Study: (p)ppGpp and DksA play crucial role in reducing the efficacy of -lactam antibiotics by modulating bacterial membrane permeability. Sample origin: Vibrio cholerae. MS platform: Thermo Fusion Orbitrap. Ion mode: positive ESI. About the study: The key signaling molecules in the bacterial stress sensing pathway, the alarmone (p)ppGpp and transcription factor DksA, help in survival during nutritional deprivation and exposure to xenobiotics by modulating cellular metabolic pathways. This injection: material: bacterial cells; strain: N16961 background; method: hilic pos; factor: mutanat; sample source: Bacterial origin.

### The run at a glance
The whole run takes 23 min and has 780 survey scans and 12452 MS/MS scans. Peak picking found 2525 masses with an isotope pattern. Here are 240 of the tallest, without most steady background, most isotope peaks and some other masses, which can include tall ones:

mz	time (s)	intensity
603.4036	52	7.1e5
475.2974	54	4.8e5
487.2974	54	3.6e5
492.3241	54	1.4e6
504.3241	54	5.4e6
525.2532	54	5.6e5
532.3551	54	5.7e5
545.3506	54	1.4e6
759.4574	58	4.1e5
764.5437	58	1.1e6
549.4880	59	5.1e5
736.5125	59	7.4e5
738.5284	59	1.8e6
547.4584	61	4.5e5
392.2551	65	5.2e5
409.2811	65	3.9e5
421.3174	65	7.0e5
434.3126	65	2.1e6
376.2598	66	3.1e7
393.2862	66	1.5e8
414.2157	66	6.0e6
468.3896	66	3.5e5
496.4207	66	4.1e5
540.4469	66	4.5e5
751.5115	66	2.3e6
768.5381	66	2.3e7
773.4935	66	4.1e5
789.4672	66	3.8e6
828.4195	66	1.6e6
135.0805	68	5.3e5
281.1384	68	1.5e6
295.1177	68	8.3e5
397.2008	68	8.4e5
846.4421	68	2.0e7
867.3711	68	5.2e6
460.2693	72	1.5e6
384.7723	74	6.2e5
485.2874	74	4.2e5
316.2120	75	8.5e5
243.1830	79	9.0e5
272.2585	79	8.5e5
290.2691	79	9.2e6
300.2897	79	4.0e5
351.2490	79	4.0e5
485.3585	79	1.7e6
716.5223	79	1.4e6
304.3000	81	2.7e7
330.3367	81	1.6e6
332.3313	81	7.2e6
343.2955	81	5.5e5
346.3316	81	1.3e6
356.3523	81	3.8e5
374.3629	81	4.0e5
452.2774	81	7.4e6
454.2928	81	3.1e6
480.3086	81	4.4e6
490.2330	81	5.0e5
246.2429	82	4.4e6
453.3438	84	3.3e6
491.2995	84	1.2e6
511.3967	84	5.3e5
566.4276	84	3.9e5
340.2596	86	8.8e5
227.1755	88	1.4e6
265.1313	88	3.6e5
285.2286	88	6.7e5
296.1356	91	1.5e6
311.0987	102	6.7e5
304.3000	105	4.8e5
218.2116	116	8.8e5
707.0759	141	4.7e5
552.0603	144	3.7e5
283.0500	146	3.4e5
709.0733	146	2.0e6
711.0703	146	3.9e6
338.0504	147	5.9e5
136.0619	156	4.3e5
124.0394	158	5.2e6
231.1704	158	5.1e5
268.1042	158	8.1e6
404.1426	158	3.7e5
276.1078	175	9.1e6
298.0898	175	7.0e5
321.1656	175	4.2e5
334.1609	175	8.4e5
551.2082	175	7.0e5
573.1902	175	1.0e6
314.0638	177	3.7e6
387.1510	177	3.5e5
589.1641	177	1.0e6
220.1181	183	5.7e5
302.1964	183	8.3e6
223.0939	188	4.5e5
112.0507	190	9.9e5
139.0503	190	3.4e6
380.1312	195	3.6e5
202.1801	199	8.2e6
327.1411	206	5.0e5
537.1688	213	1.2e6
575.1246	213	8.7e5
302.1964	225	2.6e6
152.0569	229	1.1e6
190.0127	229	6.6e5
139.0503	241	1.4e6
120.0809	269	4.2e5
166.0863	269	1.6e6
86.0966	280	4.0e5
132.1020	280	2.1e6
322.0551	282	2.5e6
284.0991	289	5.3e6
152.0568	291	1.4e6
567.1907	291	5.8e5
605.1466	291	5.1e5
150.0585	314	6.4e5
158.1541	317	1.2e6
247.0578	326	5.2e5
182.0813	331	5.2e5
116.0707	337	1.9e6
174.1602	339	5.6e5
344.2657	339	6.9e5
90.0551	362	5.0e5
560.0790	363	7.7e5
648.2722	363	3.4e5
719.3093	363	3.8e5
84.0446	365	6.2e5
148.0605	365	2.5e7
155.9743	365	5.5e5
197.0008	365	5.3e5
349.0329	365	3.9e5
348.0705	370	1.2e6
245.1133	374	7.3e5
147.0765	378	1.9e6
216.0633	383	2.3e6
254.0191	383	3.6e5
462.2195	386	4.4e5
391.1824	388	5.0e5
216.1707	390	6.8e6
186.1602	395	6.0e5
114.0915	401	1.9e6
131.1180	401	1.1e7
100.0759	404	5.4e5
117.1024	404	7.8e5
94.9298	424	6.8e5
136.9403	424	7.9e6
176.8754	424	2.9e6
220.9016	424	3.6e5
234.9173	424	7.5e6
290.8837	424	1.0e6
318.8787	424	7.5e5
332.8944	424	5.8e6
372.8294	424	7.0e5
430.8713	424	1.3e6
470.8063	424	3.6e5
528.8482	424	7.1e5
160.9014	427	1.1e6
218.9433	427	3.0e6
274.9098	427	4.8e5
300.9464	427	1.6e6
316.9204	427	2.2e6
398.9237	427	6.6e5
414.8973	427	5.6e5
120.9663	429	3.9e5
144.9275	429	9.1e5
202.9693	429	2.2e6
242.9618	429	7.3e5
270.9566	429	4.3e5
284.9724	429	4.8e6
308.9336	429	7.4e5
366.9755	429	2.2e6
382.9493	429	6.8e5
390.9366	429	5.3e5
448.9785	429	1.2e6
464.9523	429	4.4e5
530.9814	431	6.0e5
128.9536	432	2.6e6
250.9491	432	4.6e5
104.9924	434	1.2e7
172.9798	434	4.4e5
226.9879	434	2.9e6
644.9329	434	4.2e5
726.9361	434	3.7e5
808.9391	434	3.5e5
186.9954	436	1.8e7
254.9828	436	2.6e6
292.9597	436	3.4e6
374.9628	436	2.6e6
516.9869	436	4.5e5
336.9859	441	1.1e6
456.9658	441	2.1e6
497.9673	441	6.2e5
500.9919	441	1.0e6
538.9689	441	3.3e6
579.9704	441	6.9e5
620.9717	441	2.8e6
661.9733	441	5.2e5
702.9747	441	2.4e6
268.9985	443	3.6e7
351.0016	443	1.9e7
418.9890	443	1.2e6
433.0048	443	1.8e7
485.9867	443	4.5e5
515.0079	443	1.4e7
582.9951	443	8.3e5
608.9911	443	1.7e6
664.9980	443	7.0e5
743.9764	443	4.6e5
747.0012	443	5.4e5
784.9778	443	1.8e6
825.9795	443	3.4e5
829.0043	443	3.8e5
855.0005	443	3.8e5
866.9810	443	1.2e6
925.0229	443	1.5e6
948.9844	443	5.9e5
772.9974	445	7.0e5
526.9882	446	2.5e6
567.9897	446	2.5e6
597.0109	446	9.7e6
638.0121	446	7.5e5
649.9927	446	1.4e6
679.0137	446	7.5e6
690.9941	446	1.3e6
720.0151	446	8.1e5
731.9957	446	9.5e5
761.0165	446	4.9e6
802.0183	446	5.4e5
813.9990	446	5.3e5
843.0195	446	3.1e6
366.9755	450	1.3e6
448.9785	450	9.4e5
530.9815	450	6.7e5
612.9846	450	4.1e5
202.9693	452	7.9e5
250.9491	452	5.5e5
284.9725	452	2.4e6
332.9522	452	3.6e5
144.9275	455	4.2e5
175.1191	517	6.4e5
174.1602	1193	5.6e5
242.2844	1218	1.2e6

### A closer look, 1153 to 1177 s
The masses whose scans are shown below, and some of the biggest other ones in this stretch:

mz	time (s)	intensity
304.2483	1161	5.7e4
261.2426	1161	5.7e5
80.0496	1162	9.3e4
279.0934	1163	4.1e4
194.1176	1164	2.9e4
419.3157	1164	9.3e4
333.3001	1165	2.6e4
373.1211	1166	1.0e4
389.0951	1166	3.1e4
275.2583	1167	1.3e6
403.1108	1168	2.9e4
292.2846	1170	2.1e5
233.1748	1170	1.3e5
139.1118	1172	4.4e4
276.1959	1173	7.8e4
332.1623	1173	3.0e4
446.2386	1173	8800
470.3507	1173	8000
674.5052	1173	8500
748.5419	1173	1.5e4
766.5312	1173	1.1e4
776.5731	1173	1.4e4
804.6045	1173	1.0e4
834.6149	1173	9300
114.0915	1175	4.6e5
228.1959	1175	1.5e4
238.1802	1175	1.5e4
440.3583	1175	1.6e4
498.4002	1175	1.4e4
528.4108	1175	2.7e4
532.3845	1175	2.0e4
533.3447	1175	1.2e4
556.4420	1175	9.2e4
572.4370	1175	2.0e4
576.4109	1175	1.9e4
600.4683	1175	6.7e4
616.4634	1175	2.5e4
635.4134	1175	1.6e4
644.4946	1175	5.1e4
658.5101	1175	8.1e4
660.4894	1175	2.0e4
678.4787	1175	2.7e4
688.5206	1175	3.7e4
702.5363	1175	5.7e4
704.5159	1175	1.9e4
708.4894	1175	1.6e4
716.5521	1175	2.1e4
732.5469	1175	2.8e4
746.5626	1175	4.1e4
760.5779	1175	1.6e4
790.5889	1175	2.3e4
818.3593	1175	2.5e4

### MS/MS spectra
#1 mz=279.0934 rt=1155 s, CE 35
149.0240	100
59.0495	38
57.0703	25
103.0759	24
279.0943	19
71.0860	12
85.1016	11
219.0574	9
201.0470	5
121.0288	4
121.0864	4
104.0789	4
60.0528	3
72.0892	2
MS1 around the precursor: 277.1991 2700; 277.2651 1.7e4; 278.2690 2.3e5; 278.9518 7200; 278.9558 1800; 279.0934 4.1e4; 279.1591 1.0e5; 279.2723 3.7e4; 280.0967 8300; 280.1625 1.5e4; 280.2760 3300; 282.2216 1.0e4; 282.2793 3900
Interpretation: Tentative composition C18H16OP+. Much of the strong signal is not assigned to this ion. The spectrum may be mixed.

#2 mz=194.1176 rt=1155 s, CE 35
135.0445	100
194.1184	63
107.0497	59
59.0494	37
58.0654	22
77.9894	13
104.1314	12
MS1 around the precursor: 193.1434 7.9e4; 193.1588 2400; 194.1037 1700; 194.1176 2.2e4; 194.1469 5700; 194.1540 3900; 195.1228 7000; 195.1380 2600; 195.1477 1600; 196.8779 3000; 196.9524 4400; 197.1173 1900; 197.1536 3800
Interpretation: Mass differences fit C3H9N to 135.0445.

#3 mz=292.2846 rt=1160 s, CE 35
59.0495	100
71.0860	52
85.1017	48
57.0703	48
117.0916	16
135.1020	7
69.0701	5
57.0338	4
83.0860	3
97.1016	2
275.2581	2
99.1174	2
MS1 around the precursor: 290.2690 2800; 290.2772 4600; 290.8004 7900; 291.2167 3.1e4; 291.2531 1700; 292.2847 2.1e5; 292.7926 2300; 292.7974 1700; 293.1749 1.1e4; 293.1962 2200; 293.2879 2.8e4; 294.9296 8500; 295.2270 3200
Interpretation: C16H38NO3+; most likely C16H34O3 as [M+NH4]+. No structure assigned. (p = 0.95).
Annotated peaks:
57.0703 = C4H9+
59.0495 = C3H7O+
69.0701 = C5H9+
71.0860 = C5H11+
85.1017 = C6H13+
117.0916 = C6H13O2+
135.1020 = C6H15O3+

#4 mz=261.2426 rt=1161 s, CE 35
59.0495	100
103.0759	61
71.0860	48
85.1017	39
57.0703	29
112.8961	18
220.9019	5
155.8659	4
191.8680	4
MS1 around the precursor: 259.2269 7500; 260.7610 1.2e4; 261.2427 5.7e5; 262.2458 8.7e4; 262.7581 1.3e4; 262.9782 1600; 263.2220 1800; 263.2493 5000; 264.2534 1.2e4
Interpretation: C15H33O3+; most likely C15H32O3 as [M+H]+. No structure assigned. (p = 0.97). Likely class: Organooxygen compounds.
Annotated peaks:
57.0703 = C4H9+
59.0495 = C3H7O+
71.0860 = C5H11+
85.1017 = C6H13+
103.0759 = C5H11O2+
Possible structures for C15H32O3 [M+H]+ (probability):
1-[2-(2-methoxyethoxy)ethoxy]decane, CCCCCCCCCCOCCOCCOC (0.45)
other (0.55)

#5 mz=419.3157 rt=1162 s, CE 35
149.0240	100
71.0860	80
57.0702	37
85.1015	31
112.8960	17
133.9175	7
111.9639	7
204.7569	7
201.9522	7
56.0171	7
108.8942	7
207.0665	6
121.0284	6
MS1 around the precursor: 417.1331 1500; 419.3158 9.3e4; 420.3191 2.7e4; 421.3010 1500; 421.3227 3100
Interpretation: Neutral formula C26H42O4 ([M+H]+); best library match Diisononyl phthalate, SMILES C(CCCCOC(=O)c1ccccc1C(=O)OCCCCCCC(C)C)CC(C)C. No standard was run, so an isomer is possible. Class: Benzene and substituted derivatives.
Annotated peaks:
57.0702 = C4H9+
71.0860 = C5H11+
85.1015 = C6H13+
121.0284 = C7H5O2+
149.0240 = C8H5O3+

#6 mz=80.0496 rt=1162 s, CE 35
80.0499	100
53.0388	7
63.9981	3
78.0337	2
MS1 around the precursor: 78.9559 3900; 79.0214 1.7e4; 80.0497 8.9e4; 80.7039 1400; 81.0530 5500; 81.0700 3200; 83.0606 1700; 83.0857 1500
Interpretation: Composition C5H6N+; not identified further. (p = 1.00).
Annotated peaks:
53.0388 = C4H5+ loss of HCN
80.0499 = precursor

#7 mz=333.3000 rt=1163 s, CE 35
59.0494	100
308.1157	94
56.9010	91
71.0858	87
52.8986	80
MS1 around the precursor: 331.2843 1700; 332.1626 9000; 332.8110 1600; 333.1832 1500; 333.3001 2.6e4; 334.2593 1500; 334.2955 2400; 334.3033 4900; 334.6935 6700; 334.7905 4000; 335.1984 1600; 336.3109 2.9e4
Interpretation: Tentative composition C19H41O4+. Much of the strong signal is not assigned to this ion.

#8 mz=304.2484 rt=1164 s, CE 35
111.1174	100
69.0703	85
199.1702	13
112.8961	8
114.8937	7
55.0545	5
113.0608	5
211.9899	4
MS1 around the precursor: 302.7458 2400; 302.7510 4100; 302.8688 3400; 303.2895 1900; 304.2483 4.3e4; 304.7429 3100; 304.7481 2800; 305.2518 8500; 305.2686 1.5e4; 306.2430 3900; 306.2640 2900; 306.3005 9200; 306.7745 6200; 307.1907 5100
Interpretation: Composition C16H34NO4+; not identified further. (p = 1.00). Likely class: Carboxylic acids and derivatives.
Annotated peaks:
55.0545 = C4H7+
69.0703 = C5H9+
111.1174 = C8H15+
113.0608 = C6H9O2+
199.1702 = C12H23O2+

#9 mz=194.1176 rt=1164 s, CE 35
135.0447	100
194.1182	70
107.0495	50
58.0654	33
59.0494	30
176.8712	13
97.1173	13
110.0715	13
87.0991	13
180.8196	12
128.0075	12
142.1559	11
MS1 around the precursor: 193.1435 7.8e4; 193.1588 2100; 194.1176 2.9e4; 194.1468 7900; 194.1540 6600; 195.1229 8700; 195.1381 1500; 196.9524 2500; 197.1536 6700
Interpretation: Composition C11H16NO2+; not identified further. (p = 1.00).
Annotated peaks:
58.0654 = C3H8N+
59.0494 = C3H7O+
107.0495 = C7H7O+ loss of C4H9NO
135.0447 = C8H7O2+ loss of C3H9N
194.1182 = precursor
Possible structures for C11H16NO2 [M]+ (probability):
(4-carboxyphenyl)methyl-trimethylazanium, C[N+](C)(C)Cc1ccc(C(=O)O)cc1 (0.33)
other (0.67)

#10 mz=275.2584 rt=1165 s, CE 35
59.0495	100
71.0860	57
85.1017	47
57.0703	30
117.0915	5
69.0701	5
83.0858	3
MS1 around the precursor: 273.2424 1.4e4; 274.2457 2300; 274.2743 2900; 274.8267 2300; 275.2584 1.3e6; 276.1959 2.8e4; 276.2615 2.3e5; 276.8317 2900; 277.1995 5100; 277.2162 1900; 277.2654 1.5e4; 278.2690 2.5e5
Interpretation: C16H35O3+; most likely C16H34O3 as [M+H]+. No structure assigned. (p = 0.99).
Annotated peaks:
57.0703 = C4H9+
59.0495 = C3H7O+
69.0701 = C5H9+
71.0860 = C5H11+
85.1017 = C6H13+
117.0915 = C6H13O2+
Possible structures for C16H34O3 [M+H]+ (probability):
1-(1-decoxypropan-2-yloxy)propan-2-ol, CCCCCCCCCCOCC(C)OCC(C)O (0.11)
CC(C)CCCC(C)CCOCC(C)OCC(C)O (in silico) (0.08)
other (0.81)

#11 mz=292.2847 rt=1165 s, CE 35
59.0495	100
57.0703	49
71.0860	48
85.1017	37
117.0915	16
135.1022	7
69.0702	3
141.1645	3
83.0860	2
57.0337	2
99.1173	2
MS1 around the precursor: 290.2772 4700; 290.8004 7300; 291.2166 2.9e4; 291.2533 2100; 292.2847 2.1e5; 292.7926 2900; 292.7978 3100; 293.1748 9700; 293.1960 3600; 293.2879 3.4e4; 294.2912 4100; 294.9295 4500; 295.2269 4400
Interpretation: C16H38NO3+; most likely C16H34O3 as [M+NH4]+. No structure assigned. (p = 0.95).
Annotated peaks:
57.0703 = C4H9+
59.0495 = C3H7O+
71.0860 = C5H11+
85.1017 = C6H13+
117.0915 = C6H13O2+
135.1022 = C6H15O3+

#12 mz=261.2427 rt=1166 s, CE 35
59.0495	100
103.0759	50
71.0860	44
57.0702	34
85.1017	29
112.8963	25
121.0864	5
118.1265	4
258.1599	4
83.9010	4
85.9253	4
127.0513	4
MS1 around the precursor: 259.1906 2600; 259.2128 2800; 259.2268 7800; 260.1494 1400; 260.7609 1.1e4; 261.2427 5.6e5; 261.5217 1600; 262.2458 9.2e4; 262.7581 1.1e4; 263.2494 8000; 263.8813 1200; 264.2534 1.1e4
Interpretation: C15H33O3+; most likely C15H32O3 as [M+H]+. No structure assigned. (p = 0.97). Likely class: Organooxygen compounds.
Annotated peaks:
57.0702 = C4H9+
59.0495 = C3H7O+
71.0860 = C5H11+
85.1017 = C6H13+
103.0759 = C5H11O2+
121.0864 = C5H13O3+
Possible structures for C15H32O3 [M+H]+ (probability):
1-[2-(2-methoxyethoxy)ethoxy]decane, CCCCCCCCCCOCCOCCOC (0.45)
other (0.55)

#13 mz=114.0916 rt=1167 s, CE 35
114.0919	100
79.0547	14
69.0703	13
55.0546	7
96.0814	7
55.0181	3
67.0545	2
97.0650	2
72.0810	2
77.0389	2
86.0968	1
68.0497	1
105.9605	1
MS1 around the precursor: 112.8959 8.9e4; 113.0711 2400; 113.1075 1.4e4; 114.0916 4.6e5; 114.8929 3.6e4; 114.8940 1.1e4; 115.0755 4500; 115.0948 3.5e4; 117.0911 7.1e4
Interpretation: Composition C6H12NO+; not identified further. (p = 1.00).
Annotated peaks:
55.0181 = C3H3O+ loss of C3H9N
55.0546 = C4H7+ loss of C2H5NO
67.0545 = C5H7+ loss of CH5NO
68.0497 = C4H6N+ loss of C2H6O
69.0703 = C5H9+ loss of CH3NO
72.0810 = C4H10N+ loss of C2H2O
79.0547 = C6H7+ loss of H2O + NH3
86.0968 = C5H12N+ loss of CO
96.0814 = C6H10N+ loss of H2O
97.0650 = C6H9O+ loss of NH3
114.0919 = precursor

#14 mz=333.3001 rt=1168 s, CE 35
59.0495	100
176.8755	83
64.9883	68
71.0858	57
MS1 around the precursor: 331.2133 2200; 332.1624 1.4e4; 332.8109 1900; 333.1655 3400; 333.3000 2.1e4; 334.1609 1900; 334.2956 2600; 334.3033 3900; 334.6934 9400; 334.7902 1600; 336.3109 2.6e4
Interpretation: Composition C19H41O4+; not identified further. (p = 0.93).
Annotated peaks:
59.0495 = C3H7O+
71.0858 = C5H11+
Possible structures for C19H40O4 [M+H]+ (probability):
CC(COC(C)COC(C)C(C)C)OCC(C)OC(C)C(C)C (0.18)
CCC(C)COC(C)COC(C)COC(C)COC(C)C(C)C (0.03)
other (0.79)

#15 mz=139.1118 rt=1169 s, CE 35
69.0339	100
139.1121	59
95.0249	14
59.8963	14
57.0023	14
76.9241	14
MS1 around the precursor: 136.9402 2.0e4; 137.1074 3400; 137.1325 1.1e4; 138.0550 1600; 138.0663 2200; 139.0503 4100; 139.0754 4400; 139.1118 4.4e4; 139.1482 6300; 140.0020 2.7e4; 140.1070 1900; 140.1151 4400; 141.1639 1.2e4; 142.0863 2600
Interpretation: Composition C9H15O+; not identified further. (p = 1.00).
Annotated peaks:
69.0339 = C4H5O+ loss of C5H10
139.1121 = precursor
Possible structures for C9H14O [M+H]+ (probability):
Isophorone, CC1=CC(=O)CC(C)(C)C1 (0.34)
other (0.66)

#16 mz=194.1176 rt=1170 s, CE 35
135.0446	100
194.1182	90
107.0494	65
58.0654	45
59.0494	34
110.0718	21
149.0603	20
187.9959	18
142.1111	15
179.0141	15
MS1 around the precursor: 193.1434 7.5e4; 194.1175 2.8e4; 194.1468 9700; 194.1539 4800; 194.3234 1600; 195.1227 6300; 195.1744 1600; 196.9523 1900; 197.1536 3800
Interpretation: Composition C11H16NO2+; not identified further. (p = 1.00).
Annotated peaks:
58.0654 = C3H8N+
59.0494 = C3H7O+
107.0494 = C7H7O+ loss of C4H9NO
135.0446 = C8H7O2+ loss of C3H9N
149.0603 = C9H9O2+ loss of C2H7N
194.1182 = precursor
Possible structures for C11H16NO2 [M]+ (probability):
(4-carboxyphenyl)methyl-trimethylazanium, C[N+](C)(C)Cc1ccc(C(=O)O)cc1 (0.33)
other (0.67)

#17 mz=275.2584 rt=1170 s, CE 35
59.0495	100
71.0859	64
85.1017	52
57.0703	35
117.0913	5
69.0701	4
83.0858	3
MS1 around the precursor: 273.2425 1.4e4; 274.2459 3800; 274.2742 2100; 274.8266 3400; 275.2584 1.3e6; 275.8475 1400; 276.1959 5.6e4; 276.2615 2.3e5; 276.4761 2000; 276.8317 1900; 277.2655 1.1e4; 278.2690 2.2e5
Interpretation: C16H35O3+; most likely C16H34O3 as [M+H]+. No structure assigned. (p = 0.99).
Annotated peaks:
57.0703 = C4H9+
59.0495 = C3H7O+
69.0701 = C5H9+
71.0859 = C5H11+
85.1017 = C6H13+
117.0913 = C6H13O2+
Possible structures for C16H34O3 [M+H]+ (probability):
1-(1-decoxypropan-2-yloxy)propan-2-ol, CCCCCCCCCCOCC(C)OCC(C)O (0.11)
CC(C)CCCC(C)CCOCC(C)OCC(C)O (in silico) (0.08)
other (0.81)

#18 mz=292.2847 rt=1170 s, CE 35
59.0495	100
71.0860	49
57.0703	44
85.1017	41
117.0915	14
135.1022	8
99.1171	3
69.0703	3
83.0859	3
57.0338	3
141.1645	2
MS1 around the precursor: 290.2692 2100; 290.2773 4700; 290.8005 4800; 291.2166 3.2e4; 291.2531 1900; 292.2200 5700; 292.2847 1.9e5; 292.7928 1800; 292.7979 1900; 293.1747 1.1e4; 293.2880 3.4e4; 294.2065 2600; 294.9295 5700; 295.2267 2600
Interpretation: C16H38NO3+; most likely C16H34O3 as [M+NH4]+. No structure assigned. (p = 0.95).
Annotated peaks:
57.0703 = C4H9+
59.0495 = C3H7O+
71.0860 = C5H11+
85.1017 = C6H13+
117.0915 = C6H13O2+
135.1022 = C6H15O3+

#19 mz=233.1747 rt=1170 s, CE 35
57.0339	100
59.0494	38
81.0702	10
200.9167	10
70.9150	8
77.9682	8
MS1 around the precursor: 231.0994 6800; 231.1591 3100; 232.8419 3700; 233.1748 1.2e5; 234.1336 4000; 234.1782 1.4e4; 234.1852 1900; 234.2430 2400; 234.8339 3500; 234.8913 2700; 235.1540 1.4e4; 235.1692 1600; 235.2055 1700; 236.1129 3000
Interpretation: Composition C12H25O4+; not identified further. (p = 0.98).
Annotated peaks:
57.0339 = C3H5O+
59.0494 = C3H7O+
81.0702 = C6H9+
Possible structures (probability):
C=CCOCC(C)OCC(C)OCC(C)O as [M+H]+ (0.05)
Tetrapropylene glycol, CC(O)COC(C)COC(C)COC(C)CO as [M+H-H2O]+ (0.05)
other (0.90)

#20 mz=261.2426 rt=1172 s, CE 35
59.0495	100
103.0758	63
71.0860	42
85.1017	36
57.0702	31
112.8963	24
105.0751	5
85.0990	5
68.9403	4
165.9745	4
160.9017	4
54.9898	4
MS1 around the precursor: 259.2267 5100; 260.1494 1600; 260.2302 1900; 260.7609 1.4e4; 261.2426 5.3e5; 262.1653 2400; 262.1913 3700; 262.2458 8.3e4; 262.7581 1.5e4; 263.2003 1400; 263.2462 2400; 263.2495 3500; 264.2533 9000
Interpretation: C15H33O3+; most likely C15H32O3 as [M+H]+. No structure assigned. (p = 0.95). Likely class: Organooxygen compounds.
Annotated peaks:
57.0702 = C4H9+
59.0495 = C3H7O+
71.0860 = C5H11+
85.1017 = C6H13+
103.0758 = C5H11O2+
Possible structures for C15H32O3 [M+H]+ (probability):
1-[2-(2-methoxyethoxy)ethoxy]decane, CCCCCCCCCCOCCOCCOC (0.45)
other (0.55)

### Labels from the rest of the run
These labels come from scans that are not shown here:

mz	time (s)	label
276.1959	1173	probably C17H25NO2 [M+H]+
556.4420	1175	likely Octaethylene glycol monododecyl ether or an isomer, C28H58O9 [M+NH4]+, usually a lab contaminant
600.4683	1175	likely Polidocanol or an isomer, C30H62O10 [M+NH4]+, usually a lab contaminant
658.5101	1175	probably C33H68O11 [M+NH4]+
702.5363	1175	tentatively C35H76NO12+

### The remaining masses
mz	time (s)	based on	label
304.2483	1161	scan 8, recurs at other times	C16H34NO4+ (perhaps background, or a peak's tail)
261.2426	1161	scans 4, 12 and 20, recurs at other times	probably C15H32O3 [M+H]+ (perhaps background, or a peak's tail)
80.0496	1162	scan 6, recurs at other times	C5H6N+ (perhaps background, or a peak's tail)
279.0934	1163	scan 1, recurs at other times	tentatively C18H16OP+ (the spectrum may be mixed) (perhaps background, or a peak's tail)
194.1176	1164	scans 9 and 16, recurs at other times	C11H16NO2+ (perhaps background, or a peak's tail)
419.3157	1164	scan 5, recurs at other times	putatively Diisononyl phthalate or an isomer, C26H42O4 [M+H]+, usually a lab contaminant (perhaps background, or a peak's tail)
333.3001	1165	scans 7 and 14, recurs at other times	tentatively C19H41O4+ (the spectrum may be mixed) (perhaps background, or a peak's tail)
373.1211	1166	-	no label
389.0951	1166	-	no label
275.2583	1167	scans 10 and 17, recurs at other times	probably C16H34O3 [M+H]+ (perhaps background, or a peak's tail)
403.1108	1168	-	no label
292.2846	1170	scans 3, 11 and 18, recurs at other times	probably C16H34O3 [M+NH4]+ (perhaps background, or a peak's tail)
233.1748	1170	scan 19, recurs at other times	C12H25O4+ (perhaps background, or a peak's tail)
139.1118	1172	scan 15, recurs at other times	C9H15O+ (perhaps background, or a peak's tail)
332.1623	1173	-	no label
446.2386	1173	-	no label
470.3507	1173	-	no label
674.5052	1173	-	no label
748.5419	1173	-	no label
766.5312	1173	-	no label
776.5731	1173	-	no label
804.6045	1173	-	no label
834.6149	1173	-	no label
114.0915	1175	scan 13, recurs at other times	C6H12NO+ (perhaps background, or a peak's tail)
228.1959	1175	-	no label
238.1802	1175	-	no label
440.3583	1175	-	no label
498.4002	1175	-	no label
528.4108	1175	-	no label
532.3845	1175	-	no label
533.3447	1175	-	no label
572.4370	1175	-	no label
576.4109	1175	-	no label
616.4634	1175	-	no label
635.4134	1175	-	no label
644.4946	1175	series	likely an ethoxylated polymer, one of a series with steps of C2H4O
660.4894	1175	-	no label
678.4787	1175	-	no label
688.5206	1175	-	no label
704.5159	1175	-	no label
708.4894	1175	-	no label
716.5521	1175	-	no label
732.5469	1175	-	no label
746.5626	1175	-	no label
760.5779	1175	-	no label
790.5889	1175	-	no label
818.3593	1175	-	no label